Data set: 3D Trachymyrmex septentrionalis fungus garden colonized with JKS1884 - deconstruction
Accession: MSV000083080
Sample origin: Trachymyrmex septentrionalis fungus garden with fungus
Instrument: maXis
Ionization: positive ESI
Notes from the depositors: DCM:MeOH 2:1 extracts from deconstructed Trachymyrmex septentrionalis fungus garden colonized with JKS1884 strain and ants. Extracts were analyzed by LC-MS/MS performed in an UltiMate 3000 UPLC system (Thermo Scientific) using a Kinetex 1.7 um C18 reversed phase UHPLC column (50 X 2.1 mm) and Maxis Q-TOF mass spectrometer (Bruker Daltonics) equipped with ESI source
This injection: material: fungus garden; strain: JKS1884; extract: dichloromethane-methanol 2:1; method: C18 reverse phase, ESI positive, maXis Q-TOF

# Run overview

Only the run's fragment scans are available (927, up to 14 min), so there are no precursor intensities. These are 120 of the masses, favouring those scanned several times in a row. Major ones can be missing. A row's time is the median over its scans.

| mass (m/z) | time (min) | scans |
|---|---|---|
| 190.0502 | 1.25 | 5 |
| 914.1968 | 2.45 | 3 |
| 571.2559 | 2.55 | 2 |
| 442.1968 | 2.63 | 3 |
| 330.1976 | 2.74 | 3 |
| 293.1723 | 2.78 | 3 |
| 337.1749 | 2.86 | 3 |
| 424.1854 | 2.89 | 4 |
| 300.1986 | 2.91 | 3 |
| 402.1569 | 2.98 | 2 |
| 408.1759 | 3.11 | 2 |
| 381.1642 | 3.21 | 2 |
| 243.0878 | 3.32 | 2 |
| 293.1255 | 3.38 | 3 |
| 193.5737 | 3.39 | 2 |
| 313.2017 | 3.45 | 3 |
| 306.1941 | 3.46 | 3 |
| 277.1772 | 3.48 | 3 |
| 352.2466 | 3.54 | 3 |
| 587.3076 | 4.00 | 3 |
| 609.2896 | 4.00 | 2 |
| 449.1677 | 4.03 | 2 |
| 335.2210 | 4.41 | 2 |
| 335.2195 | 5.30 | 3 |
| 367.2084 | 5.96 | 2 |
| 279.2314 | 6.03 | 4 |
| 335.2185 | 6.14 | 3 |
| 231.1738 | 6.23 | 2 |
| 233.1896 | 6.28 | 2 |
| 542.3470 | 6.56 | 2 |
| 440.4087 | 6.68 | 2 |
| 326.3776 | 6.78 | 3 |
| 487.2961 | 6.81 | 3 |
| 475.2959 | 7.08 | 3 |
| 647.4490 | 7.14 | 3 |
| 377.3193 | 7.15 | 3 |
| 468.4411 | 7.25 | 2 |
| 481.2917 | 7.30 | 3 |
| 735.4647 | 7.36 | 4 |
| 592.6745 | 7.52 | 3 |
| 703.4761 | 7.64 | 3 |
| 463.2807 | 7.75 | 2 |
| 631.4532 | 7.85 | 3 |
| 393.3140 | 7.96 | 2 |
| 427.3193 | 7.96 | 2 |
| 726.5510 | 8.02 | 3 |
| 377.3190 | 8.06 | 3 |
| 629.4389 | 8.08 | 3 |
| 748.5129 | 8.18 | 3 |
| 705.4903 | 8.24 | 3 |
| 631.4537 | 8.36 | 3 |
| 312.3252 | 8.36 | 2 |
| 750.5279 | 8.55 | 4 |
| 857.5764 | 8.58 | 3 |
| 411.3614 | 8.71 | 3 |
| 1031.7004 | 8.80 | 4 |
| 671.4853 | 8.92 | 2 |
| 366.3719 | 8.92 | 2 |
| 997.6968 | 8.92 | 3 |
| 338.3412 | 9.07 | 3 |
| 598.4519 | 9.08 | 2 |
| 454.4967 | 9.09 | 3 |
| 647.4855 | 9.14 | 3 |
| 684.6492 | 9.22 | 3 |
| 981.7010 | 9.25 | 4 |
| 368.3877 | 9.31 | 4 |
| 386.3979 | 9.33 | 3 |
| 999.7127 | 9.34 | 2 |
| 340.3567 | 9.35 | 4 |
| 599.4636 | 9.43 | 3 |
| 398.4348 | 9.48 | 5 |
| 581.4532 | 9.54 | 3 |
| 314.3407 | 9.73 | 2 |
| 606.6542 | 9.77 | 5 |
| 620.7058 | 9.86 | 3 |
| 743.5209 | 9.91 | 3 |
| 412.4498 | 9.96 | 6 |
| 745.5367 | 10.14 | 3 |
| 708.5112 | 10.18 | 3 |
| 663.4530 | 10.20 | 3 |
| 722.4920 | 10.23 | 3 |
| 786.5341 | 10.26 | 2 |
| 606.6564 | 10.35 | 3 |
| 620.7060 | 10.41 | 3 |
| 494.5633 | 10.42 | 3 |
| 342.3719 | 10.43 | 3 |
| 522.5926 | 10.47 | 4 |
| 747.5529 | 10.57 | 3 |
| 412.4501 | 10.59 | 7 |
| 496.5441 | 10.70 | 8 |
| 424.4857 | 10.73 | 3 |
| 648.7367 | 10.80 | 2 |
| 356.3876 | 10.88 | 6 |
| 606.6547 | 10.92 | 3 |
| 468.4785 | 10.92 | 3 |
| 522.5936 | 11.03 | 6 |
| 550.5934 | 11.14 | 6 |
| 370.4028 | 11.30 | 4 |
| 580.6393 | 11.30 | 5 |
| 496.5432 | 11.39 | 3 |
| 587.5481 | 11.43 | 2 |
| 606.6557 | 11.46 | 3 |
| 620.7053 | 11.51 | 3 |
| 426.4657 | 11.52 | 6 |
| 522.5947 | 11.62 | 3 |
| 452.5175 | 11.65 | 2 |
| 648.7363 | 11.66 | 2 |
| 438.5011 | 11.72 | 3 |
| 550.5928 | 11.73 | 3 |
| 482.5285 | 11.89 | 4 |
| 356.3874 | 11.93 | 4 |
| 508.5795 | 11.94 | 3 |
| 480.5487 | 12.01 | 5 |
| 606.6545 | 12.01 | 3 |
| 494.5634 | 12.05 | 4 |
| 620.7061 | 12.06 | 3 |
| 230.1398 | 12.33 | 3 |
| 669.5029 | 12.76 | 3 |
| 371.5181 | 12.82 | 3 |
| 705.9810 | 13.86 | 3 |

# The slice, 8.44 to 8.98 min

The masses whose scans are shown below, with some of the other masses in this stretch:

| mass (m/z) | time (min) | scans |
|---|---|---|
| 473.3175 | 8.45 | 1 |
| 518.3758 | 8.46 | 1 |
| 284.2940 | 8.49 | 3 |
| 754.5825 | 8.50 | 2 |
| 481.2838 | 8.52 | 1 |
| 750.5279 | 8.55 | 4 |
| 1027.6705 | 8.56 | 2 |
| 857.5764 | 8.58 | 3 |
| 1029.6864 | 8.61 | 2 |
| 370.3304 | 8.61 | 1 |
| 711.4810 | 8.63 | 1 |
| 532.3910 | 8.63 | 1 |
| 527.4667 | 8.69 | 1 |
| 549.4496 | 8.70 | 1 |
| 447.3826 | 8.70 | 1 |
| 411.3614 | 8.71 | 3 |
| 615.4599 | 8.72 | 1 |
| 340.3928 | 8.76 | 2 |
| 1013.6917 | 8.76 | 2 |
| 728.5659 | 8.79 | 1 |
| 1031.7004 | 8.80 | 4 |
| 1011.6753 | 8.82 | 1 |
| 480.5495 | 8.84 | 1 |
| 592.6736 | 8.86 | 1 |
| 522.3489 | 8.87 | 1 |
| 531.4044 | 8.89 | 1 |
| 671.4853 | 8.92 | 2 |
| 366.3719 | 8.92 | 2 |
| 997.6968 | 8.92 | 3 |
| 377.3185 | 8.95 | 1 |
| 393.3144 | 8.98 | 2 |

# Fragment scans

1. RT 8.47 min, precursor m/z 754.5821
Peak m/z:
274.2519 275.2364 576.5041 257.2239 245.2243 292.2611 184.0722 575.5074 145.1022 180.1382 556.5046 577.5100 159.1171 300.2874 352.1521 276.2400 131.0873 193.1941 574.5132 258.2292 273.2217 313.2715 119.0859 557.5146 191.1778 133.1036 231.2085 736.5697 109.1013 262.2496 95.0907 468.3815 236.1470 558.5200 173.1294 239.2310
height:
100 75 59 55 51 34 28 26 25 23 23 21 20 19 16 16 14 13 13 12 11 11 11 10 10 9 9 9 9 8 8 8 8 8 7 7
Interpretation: C43H80NO9+; most likely C43H79NO9 as [M+H]+. No structure assigned.
Peak formulas, by exact mass:
- m/z 736.5697 C43H78NO8+
- m/z 574.5132 C41H66O+•
- m/z 557.5146 C34H69O5+
- m/z 352.1521 C18H24O7+•
- m/z 275.2364 C19H31O+
- m/z 274.2519 C19H32N+
- m/z 273.2217 C19H29O+
- m/z 180.1382 C11H18NO+
- m/z 159.1171 C12H15+
- m/z 145.1022 C11H13+
- m/z 119.0859 C9H11+
- m/z 109.1013 C8H13+

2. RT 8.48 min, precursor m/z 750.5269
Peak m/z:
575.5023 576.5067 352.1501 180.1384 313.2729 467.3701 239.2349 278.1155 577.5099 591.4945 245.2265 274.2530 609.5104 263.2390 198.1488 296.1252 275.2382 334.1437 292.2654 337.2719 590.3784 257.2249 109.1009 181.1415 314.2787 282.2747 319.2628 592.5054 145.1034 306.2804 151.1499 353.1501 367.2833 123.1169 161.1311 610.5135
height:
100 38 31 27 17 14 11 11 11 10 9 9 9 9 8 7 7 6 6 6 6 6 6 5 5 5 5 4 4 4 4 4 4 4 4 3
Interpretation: Ion formula C39H77NO10P+; adduct and structure open. Class: Glycerophospholipids. This scan alone may not settle the call.
Peak formulas, by exact mass:
- m/z 609.5104 C37H69O6+
- m/z 592.5054 C33H71NO5P+
- m/z 591.4945 C37H68O3P+
- m/z 575.5023 C37H67O4+
- m/z 319.2628 C21H35O2+
- m/z 313.2729 C19H37O3+
- m/z 296.1252 C11H23NO6P+
- m/z 292.2654 C19H34NO+
- m/z 278.1155 C11H21NO5P+
- m/z 275.2382 C19H31O+
- m/z 274.2530 C19H32N+
- m/z 245.2265 C18H29+
- m/z 198.1488 C11H20NO2+
- m/z 180.1384 C11H18NO+
- m/z 109.1009 C8H13+

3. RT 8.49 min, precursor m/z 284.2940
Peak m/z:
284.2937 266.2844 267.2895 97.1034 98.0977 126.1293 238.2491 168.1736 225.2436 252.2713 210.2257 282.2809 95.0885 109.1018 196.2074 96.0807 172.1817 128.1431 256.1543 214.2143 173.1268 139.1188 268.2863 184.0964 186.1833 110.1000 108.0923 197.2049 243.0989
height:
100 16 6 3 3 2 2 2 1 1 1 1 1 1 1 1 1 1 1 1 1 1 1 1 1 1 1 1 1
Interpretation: C18H38NO+; most likely C18H37NO as [M+H]+. No structure assigned.

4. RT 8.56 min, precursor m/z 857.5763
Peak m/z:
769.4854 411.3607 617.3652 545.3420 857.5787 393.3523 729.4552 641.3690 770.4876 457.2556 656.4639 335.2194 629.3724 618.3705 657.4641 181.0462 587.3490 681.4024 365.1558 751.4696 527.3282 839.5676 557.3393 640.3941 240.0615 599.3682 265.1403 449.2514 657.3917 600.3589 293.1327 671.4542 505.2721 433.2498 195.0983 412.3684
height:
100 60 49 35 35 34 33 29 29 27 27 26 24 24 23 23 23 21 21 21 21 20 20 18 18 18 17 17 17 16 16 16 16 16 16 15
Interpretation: Mass differences fit H2O to 839.5676.

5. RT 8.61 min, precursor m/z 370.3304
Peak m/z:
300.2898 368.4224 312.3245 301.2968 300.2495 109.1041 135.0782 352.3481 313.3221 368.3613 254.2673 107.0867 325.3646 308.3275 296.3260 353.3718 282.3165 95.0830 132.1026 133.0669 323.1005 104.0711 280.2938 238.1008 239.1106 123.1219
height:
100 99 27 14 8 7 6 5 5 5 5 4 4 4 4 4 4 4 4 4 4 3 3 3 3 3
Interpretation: Tentative composition C22H44NO3+.

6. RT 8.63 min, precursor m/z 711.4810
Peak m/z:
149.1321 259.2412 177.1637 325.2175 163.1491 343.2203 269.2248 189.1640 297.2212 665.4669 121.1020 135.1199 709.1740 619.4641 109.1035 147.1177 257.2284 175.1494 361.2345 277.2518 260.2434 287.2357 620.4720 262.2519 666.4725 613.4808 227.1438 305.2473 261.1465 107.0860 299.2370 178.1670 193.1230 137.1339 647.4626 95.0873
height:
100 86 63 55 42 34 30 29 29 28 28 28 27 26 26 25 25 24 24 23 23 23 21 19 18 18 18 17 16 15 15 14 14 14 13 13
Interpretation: Fragments with one fitting formula: 163.1491 C12H19+, 149.1321 C11H17+, 147.1177 C11H15+, 121.1020 C9H13+, 107.0860 C8H11+.

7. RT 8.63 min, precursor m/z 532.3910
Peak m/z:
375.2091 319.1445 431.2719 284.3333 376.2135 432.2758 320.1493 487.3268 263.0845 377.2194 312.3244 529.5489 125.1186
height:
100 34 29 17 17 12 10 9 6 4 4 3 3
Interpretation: Likely Irgafos 38, CCOP(Oc1c(C)cc(C(C)(C)C)cc1C(C)(C)C)Oc1c(C)cc(C(C)(C)C)cc1C(C)(C)C (C32H51O3P, [M+NH4]+). This scan alone may not settle the call.
Peak formulas, by exact mass:
- m/z 431.2719 C26H40O3P+
- m/z 375.2091 C22H32O3P+
- m/z 319.1445 C18H24O3P+
- m/z 284.3333 C19H42N+
- m/z 263.0845 C14H16O3P+
Chance of each structure for C32H51O3P [M+NH4]+:
- Irgafos 38, CCOP(Oc1c(C)cc(C(C)(C)C)cc1C(C)(C)C)Oc1c(C)cc(C(C)(C)C)cc1C(C)(C)C (0.77)
- not listed (0.23)

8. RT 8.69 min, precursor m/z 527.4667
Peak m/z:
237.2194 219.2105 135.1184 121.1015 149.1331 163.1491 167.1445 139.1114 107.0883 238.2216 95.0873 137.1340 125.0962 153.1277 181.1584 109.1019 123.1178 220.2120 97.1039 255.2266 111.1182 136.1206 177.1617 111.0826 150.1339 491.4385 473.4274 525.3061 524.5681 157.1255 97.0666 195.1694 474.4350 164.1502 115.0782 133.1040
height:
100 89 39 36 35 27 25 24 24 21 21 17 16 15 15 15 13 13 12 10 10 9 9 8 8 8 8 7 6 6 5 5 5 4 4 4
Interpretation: C32H63O5+; most likely C32H62O5 as [M+H]+. No structure assigned.
Peak formulas, by exact mass:
- m/z 219.2105 C16H27+
- m/z 181.1584 C12H21O+
- m/z 163.1491 C12H19+
- m/z 153.1277 C10H17O+
- m/z 149.1331 C11H17+
- m/z 139.1114 C9H15O+
- m/z 125.0962 C8H13O+
- m/z 123.1178 C9H15+
- m/z 121.1015 C9H13+
- m/z 109.1019 C8H13+
Chance of each structure for C32H62O5 [M+H]+:
- 16-(16-hydroxyhexadecanoyloxy)hexadecanoic acid, O=C(O)CCCCCCCCCCCCCCCOC(=O)CCCCCCCCCCCCCCCO (0.44)
- not listed (0.56)

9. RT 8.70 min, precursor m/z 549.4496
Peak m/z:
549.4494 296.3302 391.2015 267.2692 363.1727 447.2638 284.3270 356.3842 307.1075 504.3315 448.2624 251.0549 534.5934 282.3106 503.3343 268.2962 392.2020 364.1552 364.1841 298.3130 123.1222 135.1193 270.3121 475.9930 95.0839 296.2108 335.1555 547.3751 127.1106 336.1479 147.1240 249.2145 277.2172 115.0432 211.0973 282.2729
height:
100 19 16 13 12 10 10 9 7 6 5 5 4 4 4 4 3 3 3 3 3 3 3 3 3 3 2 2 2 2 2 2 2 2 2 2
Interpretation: Elutes with scan 8, and together they fit one molecule, C32H62O5, as [M+H]+ there and [M+Na]+ here. So this ion is probably C32H62NaO5+.

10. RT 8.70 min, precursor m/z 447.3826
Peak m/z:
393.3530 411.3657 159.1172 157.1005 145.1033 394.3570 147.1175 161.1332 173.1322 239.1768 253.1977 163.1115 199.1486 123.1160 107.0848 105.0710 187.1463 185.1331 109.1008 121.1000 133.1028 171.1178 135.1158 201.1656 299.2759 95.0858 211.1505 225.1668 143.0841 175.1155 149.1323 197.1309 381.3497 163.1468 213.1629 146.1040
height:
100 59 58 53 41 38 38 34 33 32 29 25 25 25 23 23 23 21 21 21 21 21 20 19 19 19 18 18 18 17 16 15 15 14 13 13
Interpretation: C29H51O3+; most likely C29H50O3 as [M+H]+. No structure assigned.

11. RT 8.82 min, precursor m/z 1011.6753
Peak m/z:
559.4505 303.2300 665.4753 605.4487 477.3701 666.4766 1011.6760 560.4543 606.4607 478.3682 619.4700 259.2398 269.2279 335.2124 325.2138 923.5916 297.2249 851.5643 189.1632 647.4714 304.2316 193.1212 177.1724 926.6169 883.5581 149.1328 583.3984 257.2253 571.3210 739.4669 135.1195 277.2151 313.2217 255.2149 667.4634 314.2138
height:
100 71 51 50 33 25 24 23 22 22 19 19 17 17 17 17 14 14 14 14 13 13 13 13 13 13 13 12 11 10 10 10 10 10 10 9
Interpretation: Fragments with one fitting formula: 149.1328 C11H17+.

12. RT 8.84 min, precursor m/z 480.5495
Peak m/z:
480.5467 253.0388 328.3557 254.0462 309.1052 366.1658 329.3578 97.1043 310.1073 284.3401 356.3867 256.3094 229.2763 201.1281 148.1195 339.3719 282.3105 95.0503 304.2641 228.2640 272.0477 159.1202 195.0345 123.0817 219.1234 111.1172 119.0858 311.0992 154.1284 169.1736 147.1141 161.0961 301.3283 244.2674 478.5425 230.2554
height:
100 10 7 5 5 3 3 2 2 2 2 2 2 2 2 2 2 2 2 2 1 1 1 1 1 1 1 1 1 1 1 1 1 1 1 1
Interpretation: Fragments with one fitting formula: 119.0858 C9H11+, 111.1172 C8H15+.

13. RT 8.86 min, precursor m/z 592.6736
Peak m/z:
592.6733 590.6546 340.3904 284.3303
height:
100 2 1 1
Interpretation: Tentative composition C41H86N+. This scan alone may not settle the call.

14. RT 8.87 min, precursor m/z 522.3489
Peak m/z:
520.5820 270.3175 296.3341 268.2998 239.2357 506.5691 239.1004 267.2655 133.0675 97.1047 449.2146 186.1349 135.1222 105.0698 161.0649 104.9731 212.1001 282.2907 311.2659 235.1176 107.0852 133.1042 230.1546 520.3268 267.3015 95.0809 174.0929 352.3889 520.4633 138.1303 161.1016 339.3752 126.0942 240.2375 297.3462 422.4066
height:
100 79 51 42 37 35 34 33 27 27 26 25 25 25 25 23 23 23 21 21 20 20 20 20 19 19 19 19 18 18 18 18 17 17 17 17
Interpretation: Fragments with one fitting formula: 107.0852 C8H11+, 105.0698 C8H9+.

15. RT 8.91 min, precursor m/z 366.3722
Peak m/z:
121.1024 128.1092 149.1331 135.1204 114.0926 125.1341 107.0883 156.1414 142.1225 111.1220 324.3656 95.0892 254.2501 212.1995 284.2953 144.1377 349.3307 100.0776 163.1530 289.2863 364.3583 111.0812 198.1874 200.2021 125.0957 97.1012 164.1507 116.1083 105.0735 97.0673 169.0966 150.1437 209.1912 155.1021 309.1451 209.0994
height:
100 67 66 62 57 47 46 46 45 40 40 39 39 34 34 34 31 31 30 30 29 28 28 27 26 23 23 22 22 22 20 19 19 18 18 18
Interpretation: Fragments with one fitting formula: 149.1331 C11H17+, 111.0812 C7H11O+, 97.1012 C7H13+.

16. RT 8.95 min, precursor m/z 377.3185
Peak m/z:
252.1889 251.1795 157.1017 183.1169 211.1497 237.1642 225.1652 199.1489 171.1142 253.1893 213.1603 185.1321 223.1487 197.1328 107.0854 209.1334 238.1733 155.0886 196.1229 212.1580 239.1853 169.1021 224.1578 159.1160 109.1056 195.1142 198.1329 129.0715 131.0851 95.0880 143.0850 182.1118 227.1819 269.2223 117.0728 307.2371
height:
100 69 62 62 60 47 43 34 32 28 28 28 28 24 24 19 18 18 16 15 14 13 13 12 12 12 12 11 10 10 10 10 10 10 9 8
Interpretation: Tentative composition C28H41+.
Peak formulas, by exact mass:
- m/z 252.1889 C19H24+•
- m/z 251.1795 C19H23+
- m/z 238.1733 C18H22+•
- m/z 237.1642 C18H21+
- m/z 225.1652 C17H21+
- m/z 223.1487 C17H19+
- m/z 209.1334 C16H17+
- m/z 199.1489 C15H19+
- m/z 197.1328 C15H17+
- m/z 185.1321 C14H17+
- m/z 183.1169 C14H15+
- m/z 169.1021 C13H13+
- m/z 157.1017 C12H13+
- m/z 143.0850 C11H11+
- m/z 131.0851 C10H11+
- m/z 107.0854 C8H11+
Chance of each structure:
- CC(C)C(C)C=CC(C)C1CC=C2C3=C(CCC21C)C1(C)CCC(O)CC1=CC3 as [M+H-H2O]+ (0.08)
- CC(C)C(C)C=CC(C)C1CCC2C3=CC=C4C=CCCC4(C)C3=CCC21C as [M+H]+ (0.07)
- not listed (0.85)

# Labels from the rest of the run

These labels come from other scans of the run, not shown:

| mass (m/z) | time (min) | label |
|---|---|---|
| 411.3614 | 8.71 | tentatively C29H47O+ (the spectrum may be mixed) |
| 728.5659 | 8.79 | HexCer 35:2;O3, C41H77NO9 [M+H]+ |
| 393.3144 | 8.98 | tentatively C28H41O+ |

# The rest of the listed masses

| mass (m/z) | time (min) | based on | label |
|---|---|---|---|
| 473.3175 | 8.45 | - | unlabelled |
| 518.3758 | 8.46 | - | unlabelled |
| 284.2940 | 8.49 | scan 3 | probably C18H37NO [M+H]+ |
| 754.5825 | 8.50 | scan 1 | probably C43H79NO9 [M+H]+ |
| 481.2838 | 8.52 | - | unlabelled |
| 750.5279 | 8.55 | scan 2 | probably C39H77NO10P+ |
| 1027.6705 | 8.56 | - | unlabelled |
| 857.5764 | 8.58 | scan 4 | unlabelled |
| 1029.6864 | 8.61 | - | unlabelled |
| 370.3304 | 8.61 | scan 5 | tentatively C22H44NO3+ |
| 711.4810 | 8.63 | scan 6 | unlabelled |
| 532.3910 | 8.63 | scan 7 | likely Irgafos 38, C32H51O3P [M+NH4]+, usually a lab contaminant |
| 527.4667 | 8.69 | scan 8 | probably C32H62O5 [M+H]+ |
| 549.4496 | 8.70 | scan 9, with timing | probably [M+Na]+ of the molecule that gives 527.4667 (C32H62O5) |
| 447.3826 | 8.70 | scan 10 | probably C29H50O3 [M+H]+ |
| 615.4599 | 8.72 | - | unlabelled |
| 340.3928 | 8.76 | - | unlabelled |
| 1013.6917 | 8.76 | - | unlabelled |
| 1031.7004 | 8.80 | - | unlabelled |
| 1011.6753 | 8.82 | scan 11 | unlabelled |
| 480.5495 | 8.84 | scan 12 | unlabelled |
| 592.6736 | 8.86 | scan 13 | tentatively C41H86N+ |
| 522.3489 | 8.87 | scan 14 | unlabelled |
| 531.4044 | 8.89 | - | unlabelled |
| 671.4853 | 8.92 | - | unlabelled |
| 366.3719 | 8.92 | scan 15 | unlabelled |
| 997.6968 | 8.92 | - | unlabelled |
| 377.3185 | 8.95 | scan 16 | tentatively C28H41+ |

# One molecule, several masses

- At 8.69 min, 2 masses probably come from one molecule, C32H62O5: 527.4667 [M+H]+ and 549.4496 [M+Na]+.